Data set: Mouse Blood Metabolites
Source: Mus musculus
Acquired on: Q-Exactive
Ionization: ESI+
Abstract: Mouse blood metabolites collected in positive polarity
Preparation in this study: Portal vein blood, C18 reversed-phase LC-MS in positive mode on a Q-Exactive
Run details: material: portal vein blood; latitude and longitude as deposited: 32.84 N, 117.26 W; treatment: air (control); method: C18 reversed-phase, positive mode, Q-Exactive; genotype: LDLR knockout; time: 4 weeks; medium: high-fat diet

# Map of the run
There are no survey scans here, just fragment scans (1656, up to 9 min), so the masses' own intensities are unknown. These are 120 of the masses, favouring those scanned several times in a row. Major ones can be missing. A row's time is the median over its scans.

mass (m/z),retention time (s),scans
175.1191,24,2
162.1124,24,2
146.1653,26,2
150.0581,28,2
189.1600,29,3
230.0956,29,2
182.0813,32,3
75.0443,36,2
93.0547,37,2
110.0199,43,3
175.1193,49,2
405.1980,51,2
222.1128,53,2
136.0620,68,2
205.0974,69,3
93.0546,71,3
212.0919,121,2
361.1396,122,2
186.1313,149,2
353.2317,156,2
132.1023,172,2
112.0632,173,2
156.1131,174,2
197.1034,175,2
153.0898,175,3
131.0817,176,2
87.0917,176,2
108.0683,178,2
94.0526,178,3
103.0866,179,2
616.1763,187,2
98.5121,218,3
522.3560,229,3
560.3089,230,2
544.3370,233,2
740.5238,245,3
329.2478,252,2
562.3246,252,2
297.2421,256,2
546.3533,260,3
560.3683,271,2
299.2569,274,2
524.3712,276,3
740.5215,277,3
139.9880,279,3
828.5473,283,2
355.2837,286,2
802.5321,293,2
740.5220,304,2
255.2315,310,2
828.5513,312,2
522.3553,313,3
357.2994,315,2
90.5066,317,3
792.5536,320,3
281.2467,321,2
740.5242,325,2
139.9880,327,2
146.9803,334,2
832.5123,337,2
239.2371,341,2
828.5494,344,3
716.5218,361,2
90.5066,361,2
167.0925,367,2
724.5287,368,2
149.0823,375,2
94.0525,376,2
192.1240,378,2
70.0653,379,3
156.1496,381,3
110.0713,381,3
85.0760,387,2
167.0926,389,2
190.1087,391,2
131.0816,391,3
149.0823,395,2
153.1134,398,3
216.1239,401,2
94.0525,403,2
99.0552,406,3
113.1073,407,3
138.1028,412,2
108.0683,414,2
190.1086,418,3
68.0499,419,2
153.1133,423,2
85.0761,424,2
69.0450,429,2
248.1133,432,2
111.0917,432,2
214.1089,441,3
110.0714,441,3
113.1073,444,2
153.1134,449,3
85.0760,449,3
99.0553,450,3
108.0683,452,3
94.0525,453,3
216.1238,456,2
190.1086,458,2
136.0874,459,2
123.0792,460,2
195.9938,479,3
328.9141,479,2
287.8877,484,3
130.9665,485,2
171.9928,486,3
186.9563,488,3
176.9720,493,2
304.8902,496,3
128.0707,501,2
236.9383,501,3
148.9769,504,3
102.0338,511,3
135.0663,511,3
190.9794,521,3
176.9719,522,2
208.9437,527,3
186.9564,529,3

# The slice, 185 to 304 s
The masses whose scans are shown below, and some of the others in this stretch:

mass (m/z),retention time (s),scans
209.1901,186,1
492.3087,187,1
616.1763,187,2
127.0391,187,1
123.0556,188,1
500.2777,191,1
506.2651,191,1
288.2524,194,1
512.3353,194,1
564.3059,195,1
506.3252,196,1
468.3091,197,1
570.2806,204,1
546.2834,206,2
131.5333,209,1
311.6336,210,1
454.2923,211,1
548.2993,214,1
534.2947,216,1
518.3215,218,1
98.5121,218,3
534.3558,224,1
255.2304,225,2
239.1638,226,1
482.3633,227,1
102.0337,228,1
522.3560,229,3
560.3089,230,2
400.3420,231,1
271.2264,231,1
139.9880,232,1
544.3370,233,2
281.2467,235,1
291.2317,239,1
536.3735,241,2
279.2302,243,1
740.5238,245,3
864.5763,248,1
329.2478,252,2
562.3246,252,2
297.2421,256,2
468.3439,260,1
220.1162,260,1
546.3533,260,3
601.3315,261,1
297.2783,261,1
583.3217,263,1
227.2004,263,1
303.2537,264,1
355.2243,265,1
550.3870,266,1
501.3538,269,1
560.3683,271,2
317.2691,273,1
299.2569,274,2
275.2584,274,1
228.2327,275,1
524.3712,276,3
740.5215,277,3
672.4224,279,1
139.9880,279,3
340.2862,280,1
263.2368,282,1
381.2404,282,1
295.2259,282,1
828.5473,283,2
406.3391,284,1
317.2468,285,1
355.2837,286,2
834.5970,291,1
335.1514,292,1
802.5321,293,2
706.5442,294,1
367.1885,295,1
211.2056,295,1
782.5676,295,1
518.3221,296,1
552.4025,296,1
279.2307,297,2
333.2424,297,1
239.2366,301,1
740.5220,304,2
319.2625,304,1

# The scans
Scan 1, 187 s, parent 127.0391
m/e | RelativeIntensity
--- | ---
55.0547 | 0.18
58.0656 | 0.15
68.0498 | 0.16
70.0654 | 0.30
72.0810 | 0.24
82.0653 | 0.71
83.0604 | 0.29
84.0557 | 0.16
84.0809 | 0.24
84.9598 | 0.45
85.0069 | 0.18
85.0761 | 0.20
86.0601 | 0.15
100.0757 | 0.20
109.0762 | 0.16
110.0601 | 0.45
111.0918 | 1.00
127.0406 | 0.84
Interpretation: Small ions: 55.0547 C4H7+.

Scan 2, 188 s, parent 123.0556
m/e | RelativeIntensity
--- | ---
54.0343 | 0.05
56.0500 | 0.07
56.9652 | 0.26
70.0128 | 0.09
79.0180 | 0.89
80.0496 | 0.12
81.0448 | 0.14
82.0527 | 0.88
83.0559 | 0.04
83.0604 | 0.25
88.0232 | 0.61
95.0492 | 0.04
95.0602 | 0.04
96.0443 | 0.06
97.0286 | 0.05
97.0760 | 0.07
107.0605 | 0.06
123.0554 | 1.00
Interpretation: [M+H]+ of C6H6N2O; best candidate, uncertain: Nicotinamide, NC(=O)c1cccnc1. Likely class: Pyridines and derivatives.
Ranked candidates for C6H6N2O [M+H]+:
  Nicotinamide, NC(=O)c1cccnc1, p=0.59
  5H-imidazo[2,1-b][1,3]oxazine, C1=COc2nccn2C1, p=0.07
  4-imino-1-azabicyclo[3.2.0]hept-2-en-7-one, N=C1C=CN2C(=O)CC12, p=0.04
  4H-pyrrolo[1,2-e][1,2,5]oxadiazine, C1=NOc2cccn2C1, p=0.04
  Isonicotinamide, NC(=O)c1ccncc1, p=0.03
  something else, p=0.23
Peaks:
  123.0554 = precursor
  96.0443 = C5H6NO+
  95.0602 = C5H7N2+
  81.0448 = C4H5N2+
  80.0496 = C5H6N+
  79.0180 = C5H3O+
  56.0500 = C3H6N+
  54.0343 = C3H4N+

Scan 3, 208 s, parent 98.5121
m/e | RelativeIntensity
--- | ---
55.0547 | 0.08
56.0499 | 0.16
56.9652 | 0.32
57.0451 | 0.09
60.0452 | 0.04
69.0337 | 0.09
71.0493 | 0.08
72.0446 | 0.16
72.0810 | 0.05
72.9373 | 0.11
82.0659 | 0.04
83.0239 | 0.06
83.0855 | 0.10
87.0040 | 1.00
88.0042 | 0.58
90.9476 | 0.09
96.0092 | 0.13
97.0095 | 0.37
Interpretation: No confident match or formula.

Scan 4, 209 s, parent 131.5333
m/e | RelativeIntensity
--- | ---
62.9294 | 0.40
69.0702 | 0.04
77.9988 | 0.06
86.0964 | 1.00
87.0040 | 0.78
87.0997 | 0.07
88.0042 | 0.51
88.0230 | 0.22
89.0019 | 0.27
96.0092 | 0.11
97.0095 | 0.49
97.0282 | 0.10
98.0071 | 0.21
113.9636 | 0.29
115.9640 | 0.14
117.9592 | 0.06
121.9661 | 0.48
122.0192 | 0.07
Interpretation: No confident match or formula.

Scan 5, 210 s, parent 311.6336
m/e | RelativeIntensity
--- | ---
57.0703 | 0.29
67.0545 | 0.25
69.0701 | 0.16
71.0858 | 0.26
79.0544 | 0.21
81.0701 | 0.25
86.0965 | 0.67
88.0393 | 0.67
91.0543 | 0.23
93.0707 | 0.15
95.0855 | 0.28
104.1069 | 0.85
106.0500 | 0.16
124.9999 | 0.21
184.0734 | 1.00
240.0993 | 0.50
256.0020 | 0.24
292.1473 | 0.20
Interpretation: Small ions: 106.0500 C3H8NO3+, 104.1069 C5H14NO+, 95.0855 C7H11+, 93.0707 C7H9+, 91.0543 C7H7+, 88.0393 C3H6NO2+, 86.0965 C5H12N+, 81.0701 C6H9+, 79.0544 C6H7+, 71.0858 C5H11+, 69.0701 C5H9+, 67.0545 C5H7+, 57.0703 C4H9+.

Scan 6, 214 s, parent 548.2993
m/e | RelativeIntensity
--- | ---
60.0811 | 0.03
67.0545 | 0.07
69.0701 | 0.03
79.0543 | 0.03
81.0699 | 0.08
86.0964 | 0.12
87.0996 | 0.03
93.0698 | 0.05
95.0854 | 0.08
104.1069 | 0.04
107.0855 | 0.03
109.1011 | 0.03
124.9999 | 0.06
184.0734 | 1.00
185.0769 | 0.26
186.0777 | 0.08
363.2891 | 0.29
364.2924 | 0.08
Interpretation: Tentatively the lipid LPS 20:3 (C26H46NO9P, [M+H]+).
Peaks:
  363.2891 = C23H39O3+
  184.0734 = C5H15NO4P+
  124.9999 = C2H6O4P+
  95.0854 = C7H11+
  93.0698 = C7H9+
  86.0964 = C5H12N+
  81.0699 = C6H9+
  67.0545 = C5H7+

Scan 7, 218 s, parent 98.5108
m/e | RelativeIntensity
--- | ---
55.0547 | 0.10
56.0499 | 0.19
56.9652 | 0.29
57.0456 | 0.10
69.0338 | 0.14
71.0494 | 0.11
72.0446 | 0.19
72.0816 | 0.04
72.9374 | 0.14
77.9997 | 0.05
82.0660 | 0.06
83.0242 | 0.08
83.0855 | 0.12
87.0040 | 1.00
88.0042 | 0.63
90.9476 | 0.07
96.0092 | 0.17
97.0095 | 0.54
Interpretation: No confident match or formula.

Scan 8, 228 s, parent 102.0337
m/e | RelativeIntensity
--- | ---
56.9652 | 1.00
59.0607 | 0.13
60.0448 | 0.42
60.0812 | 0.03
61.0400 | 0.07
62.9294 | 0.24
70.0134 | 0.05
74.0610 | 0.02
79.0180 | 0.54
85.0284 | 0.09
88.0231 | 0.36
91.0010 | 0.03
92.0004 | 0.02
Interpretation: No confident match or formula.

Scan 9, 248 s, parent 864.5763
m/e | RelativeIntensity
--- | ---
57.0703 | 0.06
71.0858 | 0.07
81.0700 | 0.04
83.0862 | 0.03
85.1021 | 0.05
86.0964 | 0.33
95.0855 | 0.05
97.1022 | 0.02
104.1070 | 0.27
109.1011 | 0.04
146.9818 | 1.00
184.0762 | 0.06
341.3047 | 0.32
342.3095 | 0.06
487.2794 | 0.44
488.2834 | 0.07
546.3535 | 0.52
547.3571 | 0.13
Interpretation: Small ions: 104.1070 C5H14NO+, 95.0855 C7H11+, 86.0964 C5H12N+, 71.0858 C5H11+, 57.0703 C4H9+.

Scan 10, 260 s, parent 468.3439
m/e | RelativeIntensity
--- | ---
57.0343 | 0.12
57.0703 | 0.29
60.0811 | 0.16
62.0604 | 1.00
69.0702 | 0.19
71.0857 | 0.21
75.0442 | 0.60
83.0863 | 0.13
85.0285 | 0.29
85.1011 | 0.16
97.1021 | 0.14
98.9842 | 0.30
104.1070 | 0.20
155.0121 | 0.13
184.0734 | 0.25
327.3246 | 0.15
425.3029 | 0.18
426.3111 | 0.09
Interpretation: Ion formula C23H51NO6P+; adduct and structure open. Likely class: Glycerophospholipids. A better scan would help confirm this.
Peaks:
  425.3029 = C21H46O6P+
  327.3246 = C21H43O2+
  184.0734 = C5H15NO4P+
  104.1070 = C5H14NO+
  98.9842 = H4O4P+
  97.1021 = C7H13+
  85.1011 = C6H13+
  85.0285 = C4H5O2+
  83.0863 = C6H11+
  75.0442 = C3H7O2+
  71.0857 = C5H11+
  69.0702 = C5H9+
  62.0604 = C2H8NO+
  60.0811 = C3H10N+
  57.0703 = C4H9+
  57.0343 = C3H5O+

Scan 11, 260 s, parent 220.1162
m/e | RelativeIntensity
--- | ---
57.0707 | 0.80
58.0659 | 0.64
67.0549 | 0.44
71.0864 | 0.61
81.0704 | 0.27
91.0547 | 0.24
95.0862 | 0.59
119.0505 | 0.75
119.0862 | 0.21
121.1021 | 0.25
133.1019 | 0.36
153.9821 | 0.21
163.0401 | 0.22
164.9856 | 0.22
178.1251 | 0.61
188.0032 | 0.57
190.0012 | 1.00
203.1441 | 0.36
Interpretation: Small ions: 133.1019 C10H13+, 121.1021 C9H13+, 119.0862 C9H11+, 95.0862 C7H11+, 91.0547 C7H7+, 81.0704 C6H9+, 67.0549 C5H7+, 58.0659 C3H8N+, 57.0707 C4H9+.

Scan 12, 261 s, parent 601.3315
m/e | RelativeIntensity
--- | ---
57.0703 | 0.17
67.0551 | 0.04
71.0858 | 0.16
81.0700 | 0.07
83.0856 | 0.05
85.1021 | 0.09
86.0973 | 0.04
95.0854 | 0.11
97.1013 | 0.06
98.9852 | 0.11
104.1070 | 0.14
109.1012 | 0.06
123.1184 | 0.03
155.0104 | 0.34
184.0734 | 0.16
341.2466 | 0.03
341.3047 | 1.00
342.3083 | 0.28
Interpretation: Probably LPI 18:0, C27H53O12P, as [M+H]+.
Peaks:
  341.3047 = C21H41O3+
  155.0104 = C3H8O5P+
  109.1012 = C8H13+
  98.9852 = H4O4P+
  97.1013 = C7H13+
  95.0854 = C7H11+
  85.1021 = C6H13+
  83.0856 = C6H11+
  81.0700 = C6H9+
  71.0858 = C5H11+
  57.0703 = C4H9+

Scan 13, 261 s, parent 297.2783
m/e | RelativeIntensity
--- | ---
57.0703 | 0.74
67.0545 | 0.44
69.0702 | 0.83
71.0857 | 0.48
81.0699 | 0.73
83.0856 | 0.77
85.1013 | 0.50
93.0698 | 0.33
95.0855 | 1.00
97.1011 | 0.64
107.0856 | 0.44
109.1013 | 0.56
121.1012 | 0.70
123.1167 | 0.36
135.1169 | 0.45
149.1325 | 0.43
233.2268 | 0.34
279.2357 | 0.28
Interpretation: Tentatively the lipid FA 18:1 methyl ester (C19H36O2, [M+H]+).
Peaks:
  233.2268 = C17H29+
  149.1325 = C11H17+
  135.1169 = C10H15+
  123.1167 = C9H15+
  121.1012 = C9H13+
  109.1013 = C8H13+
  107.0856 = C8H11+
  97.1011 = C7H13+
  95.0855 = C7H11+
  93.0698 = C7H9+
  85.1013 = C6H13+
  83.0856 = C6H11+
  81.0699 = C6H9+
  71.0857 = C5H11+
  69.0702 = C5H9+
  67.0545 = C5H7+
  57.0703 = C4H9+

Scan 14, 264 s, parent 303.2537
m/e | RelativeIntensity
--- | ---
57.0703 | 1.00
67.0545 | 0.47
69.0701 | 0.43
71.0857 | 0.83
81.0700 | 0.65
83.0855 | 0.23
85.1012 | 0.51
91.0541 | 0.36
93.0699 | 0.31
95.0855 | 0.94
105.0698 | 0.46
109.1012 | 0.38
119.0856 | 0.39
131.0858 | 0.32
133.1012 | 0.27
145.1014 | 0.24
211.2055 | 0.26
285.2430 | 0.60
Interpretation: Ion C17H35O4+, likely [M+H]+ of C17H34O4; structure open. Likely class: Glycerolipids.
Peaks:
  285.2430 = C17H33O3+
  211.2055 = C14H27O+
  145.1014 = C11H13+
  133.1012 = C10H13+
  131.0858 = C10H11+
  119.0856 = C9H11+
  109.1012 = C8H13+
  105.0698 = C8H9+
  95.0855 = C7H11+
  93.0699 = C7H9+
  91.0541 = C7H7+
  85.1012 = C6H13+
  83.0855 = C6H11+
  81.0700 = C6H9+
  71.0857 = C5H11+
  69.0701 = C5H9+
  67.0545 = C5H7+
  57.0703 = C4H9+

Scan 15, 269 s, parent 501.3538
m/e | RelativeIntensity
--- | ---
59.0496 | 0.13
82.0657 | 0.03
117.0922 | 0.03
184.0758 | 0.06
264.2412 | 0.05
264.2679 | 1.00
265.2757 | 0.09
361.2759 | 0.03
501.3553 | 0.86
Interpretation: Small ions: 59.0496 C3H7O+. Candidate ion formulas, none certain: C26H49N2O7+, score 0.21.

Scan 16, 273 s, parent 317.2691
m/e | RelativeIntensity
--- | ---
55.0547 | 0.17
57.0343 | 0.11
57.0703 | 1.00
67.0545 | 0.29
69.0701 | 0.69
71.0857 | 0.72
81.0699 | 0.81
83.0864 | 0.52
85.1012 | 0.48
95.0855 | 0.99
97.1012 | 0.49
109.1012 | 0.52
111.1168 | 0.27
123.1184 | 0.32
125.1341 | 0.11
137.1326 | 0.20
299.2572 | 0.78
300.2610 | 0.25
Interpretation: Tentatively the lipid MG 15:0 (C18H36O4, [M+H]+).
Peaks:
  299.2572 = C18H35O3+
  137.1326 = C10H17+
  111.1168 = C8H15+
  109.1012 = C8H13+
  97.1012 = C7H13+
  95.0855 = C7H11+
  85.1012 = C6H13+
  83.0864 = C6H11+
  81.0699 = C6H9+
  71.0857 = C5H11+
  69.0701 = C5H9+
  67.0545 = C5H7+
  57.0703 = C4H9+
  57.0343 = C3H5O+
  55.0547 = C4H7+

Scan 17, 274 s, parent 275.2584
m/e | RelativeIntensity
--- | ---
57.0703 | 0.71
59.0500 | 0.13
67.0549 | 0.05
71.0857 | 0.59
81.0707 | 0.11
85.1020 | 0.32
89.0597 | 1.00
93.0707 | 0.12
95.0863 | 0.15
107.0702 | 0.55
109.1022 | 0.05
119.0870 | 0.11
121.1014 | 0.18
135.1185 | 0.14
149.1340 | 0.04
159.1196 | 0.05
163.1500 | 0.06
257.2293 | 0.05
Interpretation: [M+H]+ of C16H34O3; probably 2-(2-dodecoxyethoxy)ethanol, CCCCCCCCCCCCOCCOCCO or a near isomer. Likely class: Organooxygen compounds.
Peaks:
  121.1014 = C9H13+
  109.1022 = C8H13+
  107.0702 = C4H11O3+
  95.0863 = C7H11+
  93.0707 = C7H9+
  85.1020 = C6H13+
  81.0707 = C6H9+
  71.0857 = C5H11+
  67.0549 = C5H7+
  59.0500 = C3H7O+
  57.0703 = C4H9+

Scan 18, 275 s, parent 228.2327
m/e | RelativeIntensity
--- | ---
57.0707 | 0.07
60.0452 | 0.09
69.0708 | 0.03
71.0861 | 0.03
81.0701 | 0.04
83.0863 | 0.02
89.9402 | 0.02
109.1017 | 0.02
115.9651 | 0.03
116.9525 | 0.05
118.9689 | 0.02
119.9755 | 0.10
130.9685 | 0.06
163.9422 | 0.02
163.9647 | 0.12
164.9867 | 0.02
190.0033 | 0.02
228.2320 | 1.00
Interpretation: Likely inorganic or metal-containing ion. A better scan would help confirm this.

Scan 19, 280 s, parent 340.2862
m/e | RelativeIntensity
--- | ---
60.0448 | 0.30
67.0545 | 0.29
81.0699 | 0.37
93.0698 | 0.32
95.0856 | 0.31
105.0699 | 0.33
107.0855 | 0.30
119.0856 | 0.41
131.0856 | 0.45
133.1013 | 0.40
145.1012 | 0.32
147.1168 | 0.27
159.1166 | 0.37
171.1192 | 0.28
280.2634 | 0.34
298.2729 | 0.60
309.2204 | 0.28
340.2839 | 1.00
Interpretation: Ion formula probably C20H38NO3+.
Peaks:
  340.2839 = precursor
  298.2729 = C18H36NO2+
  280.2634 = C18H34NO+
  159.1166 = C12H15+
  147.1168 = C11H15+
  145.1012 = C11H13+
  133.1013 = C10H13+
  131.0856 = C10H11+
  119.0856 = C9H11+
  107.0855 = C8H11+
  105.0699 = C8H9+
  95.0856 = C7H11+
  93.0698 = C7H9+
  81.0699 = C6H9+
  67.0545 = C5H7+
  60.0448 = C2H6NO+

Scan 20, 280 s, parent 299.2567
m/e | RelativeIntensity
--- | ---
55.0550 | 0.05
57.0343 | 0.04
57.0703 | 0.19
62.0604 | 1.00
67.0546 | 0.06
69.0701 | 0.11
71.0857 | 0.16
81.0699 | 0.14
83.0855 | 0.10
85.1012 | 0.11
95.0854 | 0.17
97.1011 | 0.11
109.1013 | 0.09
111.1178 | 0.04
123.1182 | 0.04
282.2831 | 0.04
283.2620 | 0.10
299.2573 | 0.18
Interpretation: Appears at about the same time as scan 16, and the two masses fit one molecule, C18H36O4, as [M+H]+ there and [M+H-H2O]+ here. That would make the ion C18H35O3+.

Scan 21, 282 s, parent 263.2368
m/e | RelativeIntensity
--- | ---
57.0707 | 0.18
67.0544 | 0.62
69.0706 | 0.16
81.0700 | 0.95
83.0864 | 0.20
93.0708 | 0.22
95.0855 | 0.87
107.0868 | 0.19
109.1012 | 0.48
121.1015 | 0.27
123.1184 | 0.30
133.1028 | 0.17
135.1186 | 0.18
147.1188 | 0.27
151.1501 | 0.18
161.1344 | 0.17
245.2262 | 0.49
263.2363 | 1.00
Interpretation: Ion formula C18H31O+; adduct and structure open. Likely class: Fatty Acyls.
Peaks:
  263.2363 = precursor
  245.2262 = C18H29+
  121.1015 = C9H13+
  109.1012 = C8H13+
  95.0855 = C7H11+
  93.0708 = C7H9+
  83.0864 = C6H11+
  81.0700 = C6H9+
  69.0706 = C5H9+
  67.0544 = C5H7+
  57.0707 = C4H9+

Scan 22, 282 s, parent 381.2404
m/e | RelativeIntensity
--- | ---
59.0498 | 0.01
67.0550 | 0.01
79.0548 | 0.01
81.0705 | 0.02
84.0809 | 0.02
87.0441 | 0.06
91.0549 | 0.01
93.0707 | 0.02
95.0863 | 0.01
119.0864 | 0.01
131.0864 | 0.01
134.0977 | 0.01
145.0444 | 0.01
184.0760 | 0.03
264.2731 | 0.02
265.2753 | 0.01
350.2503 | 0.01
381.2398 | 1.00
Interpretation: Small ions: 134.0977 C9H12N+, 131.0864 C10H11+, 119.0864 C9H11+, 95.0863 C7H11+, 93.0707 C7H9+, 91.0549 C7H7+, 87.0441 C4H7O2+, 84.0809 C5H10N+, 81.0705 C6H9+, 79.0548 C6H7+, 67.0550 C5H7+, 59.0498 C3H7O+.

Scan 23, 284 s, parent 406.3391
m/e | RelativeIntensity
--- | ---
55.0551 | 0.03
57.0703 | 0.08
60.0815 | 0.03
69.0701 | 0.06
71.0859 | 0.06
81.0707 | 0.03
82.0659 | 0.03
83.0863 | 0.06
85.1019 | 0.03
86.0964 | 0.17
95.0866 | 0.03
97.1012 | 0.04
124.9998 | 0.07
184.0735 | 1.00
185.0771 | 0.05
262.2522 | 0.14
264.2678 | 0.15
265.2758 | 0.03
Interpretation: Small ions: 86.0964 C5H12N+, 83.0863 C6H11+, 71.0859 C5H11+, 69.0701 C5H9+, 57.0703 C4H9+.

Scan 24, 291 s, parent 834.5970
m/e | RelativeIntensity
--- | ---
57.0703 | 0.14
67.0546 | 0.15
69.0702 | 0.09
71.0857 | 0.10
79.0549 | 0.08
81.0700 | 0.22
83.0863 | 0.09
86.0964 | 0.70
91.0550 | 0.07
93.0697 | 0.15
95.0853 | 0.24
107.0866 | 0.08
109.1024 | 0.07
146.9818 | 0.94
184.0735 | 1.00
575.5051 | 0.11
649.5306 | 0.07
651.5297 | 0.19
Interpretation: Ion formula probably C46H86NNaO8P+. Likely class: Glycerophospholipids. A better scan would help confirm this.
Peaks:
  146.9818 = C2H5NaO4P+
  109.1024 = C8H13+
  107.0866 = C8H11+
  95.0853 = C7H11+
  93.0697 = C7H9+
  91.0550 = C7H7+
  86.0964 = C5H12N+
  83.0863 = C6H11+
  81.0700 = C6H9+
  79.0549 = C6H7+
  71.0857 = C5H11+
  69.0702 = C5H9+
  67.0546 = C5H7+
  57.0703 = C4H9+

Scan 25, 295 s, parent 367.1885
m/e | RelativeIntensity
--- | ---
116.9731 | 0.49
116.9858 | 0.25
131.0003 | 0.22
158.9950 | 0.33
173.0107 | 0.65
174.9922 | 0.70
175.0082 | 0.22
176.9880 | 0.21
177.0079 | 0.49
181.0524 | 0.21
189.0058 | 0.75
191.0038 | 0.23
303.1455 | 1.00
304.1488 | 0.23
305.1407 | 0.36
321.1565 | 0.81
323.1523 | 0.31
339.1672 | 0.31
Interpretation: Not annotated.

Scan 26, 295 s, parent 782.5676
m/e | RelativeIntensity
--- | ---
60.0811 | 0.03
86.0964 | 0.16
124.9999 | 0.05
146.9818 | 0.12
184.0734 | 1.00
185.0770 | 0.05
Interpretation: Ion formula C42H82NNaO8P+; adduct and structure open. Likely class: Glycerophospholipids.
Peaks:
  146.9818 = C2H5NaO4P+
  86.0964 = C5H12N+

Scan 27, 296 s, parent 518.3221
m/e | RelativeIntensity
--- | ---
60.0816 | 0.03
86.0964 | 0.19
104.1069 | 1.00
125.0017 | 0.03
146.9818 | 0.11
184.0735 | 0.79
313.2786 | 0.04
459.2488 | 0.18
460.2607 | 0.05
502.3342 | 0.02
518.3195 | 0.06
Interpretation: Probably LPC 16:0, C24H50NO7P, as [M+Na]+. Another ion of the same compound would help confirm this.
Peaks:
  518.3195 = precursor
  459.2488 = C21H41NaO7P+
  146.9818 = C2H5NaO4P+
  104.1069 = C5H14NO+
  86.0964 = C5H12N+

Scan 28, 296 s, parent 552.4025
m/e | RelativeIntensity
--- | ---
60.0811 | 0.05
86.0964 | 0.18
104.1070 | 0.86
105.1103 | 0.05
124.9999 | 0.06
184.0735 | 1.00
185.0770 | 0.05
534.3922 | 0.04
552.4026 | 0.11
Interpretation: [M+H]+ of LPC 20:0, C28H58NO7P (rule-based lipid annotation). The spectrum gives chain length, not branching or attachment site.
Peaks:
  552.4026 = precursor
  534.3922 = C28H57NO6P+
  184.0735 = C5H15NO4P+
  124.9999 = C2H6O4P+
  104.1070 = C5H14NO+
  86.0964 = C5H12N+
  60.0811 = C3H10N+

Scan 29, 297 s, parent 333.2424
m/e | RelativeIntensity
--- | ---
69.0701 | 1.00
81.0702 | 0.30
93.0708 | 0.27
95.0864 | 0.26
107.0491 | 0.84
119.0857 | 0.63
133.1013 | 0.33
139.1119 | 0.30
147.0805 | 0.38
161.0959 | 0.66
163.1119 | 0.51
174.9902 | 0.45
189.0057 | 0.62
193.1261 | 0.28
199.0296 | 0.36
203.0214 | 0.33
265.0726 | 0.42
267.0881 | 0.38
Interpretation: Ion formula C21H33O3+; adduct and structure open.
Peaks:
  163.1119 = C11H15O+
  161.0959 = C11H13O+
  147.0805 = C10H11O+
  139.1119 = C9H15O+
  133.1013 = C10H13+
  119.0857 = C9H11+
  107.0491 = C7H7O+
  95.0864 = C7H11+
  93.0708 = C7H9+
  81.0702 = C6H9+
  69.0701 = C5H9+

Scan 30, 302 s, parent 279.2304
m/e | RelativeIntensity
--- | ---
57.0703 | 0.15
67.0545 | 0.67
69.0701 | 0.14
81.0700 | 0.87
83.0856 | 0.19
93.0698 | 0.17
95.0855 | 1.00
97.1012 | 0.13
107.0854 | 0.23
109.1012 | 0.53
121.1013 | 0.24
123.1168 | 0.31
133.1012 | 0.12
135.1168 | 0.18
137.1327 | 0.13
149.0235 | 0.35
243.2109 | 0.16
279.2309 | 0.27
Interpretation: Ion formula C18H31O2+; adduct and structure open. Likely class: Fatty Acyls.
Peaks:
  279.2309 = precursor
  243.2109 = C18H27+
  137.1327 = C10H17+
  135.1168 = C10H15+
  133.1012 = C10H13+
  123.1168 = C9H15+
  121.1013 = C9H13+
  109.1012 = C8H13+
  107.0854 = C8H11+
  97.1012 = C7H13+
  95.0855 = C7H11+
  93.0698 = C7H9+
  83.0856 = C6H11+
  81.0700 = C6H9+
  69.0701 = C5H9+
  67.0545 = C5H7+
  57.0703 = C4H9+

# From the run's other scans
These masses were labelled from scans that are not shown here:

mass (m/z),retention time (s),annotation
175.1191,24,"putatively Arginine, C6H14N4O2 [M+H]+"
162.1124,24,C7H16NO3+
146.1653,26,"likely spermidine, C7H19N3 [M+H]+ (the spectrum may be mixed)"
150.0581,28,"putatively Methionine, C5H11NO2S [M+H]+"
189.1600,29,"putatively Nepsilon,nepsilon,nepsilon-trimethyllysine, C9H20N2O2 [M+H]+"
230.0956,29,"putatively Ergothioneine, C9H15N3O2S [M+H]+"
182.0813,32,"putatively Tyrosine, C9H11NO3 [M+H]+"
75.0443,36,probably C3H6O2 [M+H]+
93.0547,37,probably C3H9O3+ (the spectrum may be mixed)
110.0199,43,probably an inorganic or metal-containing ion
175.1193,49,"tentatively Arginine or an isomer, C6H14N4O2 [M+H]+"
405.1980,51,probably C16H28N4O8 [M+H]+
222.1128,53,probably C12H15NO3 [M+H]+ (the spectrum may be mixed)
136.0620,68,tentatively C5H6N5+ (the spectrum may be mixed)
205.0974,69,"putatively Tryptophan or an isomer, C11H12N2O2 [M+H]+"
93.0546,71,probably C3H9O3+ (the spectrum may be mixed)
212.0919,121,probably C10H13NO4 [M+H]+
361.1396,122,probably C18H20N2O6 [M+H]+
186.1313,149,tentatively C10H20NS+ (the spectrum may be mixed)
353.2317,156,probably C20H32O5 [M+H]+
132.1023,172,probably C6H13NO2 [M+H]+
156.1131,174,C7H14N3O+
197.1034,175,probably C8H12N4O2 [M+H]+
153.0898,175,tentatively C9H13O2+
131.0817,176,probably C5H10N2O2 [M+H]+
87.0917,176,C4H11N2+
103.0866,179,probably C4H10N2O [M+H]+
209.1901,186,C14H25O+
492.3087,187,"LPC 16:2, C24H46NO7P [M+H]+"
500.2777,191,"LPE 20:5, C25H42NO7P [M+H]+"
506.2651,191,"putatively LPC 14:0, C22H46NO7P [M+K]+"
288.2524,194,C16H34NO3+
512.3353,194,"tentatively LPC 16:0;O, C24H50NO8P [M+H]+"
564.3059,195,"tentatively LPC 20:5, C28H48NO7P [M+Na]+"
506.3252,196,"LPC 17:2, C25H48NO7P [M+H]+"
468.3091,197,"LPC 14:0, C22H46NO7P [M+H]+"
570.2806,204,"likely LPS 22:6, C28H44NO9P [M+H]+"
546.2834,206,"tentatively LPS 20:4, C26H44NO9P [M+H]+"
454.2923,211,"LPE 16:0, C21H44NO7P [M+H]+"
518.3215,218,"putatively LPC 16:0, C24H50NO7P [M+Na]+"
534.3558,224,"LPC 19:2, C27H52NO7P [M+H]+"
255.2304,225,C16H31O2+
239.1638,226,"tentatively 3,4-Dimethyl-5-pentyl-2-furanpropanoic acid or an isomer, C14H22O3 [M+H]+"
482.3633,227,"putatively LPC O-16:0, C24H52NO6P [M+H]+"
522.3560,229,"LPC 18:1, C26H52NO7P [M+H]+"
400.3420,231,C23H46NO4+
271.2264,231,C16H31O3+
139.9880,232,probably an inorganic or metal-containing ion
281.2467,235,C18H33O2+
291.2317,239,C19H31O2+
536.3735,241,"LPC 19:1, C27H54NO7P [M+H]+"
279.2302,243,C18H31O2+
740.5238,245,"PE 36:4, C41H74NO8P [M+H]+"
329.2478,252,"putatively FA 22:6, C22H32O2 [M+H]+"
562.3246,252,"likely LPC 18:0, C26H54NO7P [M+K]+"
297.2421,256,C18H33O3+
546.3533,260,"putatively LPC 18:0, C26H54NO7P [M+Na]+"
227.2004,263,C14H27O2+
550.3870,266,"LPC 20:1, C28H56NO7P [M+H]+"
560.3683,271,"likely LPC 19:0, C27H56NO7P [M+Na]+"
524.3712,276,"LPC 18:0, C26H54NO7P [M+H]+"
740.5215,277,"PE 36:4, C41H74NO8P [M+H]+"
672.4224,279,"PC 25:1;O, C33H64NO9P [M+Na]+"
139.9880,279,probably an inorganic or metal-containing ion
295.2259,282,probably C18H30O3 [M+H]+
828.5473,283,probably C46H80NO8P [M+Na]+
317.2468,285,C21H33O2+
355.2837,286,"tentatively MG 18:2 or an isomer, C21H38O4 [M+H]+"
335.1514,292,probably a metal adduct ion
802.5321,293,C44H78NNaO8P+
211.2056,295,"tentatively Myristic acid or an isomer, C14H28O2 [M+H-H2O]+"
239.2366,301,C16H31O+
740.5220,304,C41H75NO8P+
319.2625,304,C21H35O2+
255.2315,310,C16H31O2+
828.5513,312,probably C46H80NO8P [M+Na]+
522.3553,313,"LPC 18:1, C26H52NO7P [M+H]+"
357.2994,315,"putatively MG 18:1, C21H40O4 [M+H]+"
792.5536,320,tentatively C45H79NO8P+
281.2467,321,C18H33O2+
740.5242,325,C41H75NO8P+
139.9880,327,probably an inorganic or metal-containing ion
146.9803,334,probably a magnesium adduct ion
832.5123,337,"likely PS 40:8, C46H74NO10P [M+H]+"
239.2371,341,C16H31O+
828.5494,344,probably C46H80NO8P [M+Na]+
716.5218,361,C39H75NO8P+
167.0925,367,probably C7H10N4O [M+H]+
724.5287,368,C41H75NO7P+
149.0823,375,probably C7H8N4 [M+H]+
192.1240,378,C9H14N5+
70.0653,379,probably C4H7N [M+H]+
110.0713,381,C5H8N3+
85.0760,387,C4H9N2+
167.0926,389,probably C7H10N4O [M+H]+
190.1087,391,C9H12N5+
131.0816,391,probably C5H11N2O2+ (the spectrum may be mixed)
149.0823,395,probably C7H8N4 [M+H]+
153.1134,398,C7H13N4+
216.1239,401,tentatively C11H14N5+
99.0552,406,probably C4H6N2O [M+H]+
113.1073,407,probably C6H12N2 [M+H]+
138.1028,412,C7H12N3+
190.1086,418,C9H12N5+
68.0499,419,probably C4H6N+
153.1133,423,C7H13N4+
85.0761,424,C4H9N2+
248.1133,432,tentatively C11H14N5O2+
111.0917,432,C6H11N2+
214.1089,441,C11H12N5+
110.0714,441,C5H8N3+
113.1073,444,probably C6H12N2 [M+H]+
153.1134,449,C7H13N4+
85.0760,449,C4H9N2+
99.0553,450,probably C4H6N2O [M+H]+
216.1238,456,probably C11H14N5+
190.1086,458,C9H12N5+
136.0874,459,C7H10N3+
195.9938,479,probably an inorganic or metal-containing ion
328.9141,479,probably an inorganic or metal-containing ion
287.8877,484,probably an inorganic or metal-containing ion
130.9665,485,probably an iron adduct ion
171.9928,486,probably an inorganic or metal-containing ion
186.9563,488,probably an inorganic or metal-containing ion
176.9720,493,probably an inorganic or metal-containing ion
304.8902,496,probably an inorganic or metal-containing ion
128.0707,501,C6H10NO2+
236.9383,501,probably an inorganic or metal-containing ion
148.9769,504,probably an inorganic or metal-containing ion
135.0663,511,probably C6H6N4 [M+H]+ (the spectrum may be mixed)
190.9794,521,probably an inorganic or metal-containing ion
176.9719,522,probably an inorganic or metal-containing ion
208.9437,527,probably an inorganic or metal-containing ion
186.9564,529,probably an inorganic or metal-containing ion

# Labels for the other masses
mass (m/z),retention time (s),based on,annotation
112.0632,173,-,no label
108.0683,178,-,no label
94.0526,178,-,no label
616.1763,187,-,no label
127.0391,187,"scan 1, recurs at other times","no label (perhaps background, or a peak's tail)"
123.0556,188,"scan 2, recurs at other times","tentatively Nicotinamide, C6H6N2O [M+H]+ (perhaps background, or a peak's tail)"
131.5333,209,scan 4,no label
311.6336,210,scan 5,no label
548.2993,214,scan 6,"tentatively LPS 20:3, C26H46NO9P [M+H]+"
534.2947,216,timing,probably [M+K]+ of the molecule that gives 518.3215 (putatively LPC 16:0)
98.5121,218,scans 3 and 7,no label
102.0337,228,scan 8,no label
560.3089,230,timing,probably [M+K]+ of the molecule that gives 522.3560 (LPC 18:1)
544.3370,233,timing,probably [M+Na]+ of the molecule that gives 522.3560 (LPC 18:1)
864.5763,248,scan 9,no label
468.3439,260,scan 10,probably C23H51NO6P+
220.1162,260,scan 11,no label
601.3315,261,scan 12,"likely LPI 18:0, C27H53O12P [M+H]+"
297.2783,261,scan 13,"tentatively FA 18:1 methyl ester, C19H36O2 [M+H]+"
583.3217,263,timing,probably [M+H-H2O]+ of the molecule that gives 601.3315 (likely LPI 18:0)
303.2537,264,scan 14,probably C17H34O4 [M+H]+
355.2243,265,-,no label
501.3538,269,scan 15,no label
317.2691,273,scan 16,"tentatively MG 15:0, C18H36O4 [M+H]+"
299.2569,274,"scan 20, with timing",probably [M+H-H2O]+ of the molecule that gives 317.2691 (tentatively MG 15:0)
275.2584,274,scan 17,"likely 2-(2-dodecoxyethoxy)ethanol or an isomer, C16H34O3 [M+H]+, usually a lab contaminant"
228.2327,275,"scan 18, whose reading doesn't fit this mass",no label
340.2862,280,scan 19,tentatively C20H38NO3+
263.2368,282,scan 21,C18H31O+
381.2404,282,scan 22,no label
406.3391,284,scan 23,no label
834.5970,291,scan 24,tentatively C46H86NNaO8P+
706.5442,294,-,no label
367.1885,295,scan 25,no label
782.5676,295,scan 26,C42H82NNaO8P+
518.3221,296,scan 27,"likely LPC 16:0, C24H50NO7P [M+Na]+"
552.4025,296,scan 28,"LPC 20:0, C28H58NO7P [M+H]+"
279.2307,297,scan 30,C18H31O2+
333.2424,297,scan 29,C21H33O3+
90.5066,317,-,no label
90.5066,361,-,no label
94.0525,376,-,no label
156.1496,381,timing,probably [2M+NH4]+ of the molecule that gives 70.0653 (C4H7N)
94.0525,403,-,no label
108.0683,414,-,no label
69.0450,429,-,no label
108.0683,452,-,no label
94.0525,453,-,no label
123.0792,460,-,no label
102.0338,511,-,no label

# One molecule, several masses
- At 218 s, 2 masses probably come from one molecule, putatively LPC 16:0 (C24H50NO7P): 518.3215 [M+Na]+ and 534.2947 [M+K]+.
- At 229 s, 3 masses probably come from one molecule, LPC 18:1 (C26H52NO7P): 522.3560 [M+H]+, 544.3370 [M+Na]+ and 560.3089 [M+K]+.
- At 261 s, 2 masses probably come from one molecule, likely LPI 18:0 (C27H53O12P): 601.3315 [M+H]+ and 583.3217 [M+H-H2O]+.
- At 273 s, 2 masses probably come from one molecule, tentatively MG 15:0 (C18H36O4): 317.2691 [M+H]+ and 299.2569 [M+H-H2O]+.
- At 379 s, 2 masses probably come from one molecule, C4H7N: 70.0653 [M+H]+ and 156.1496 [2M+NH4]+.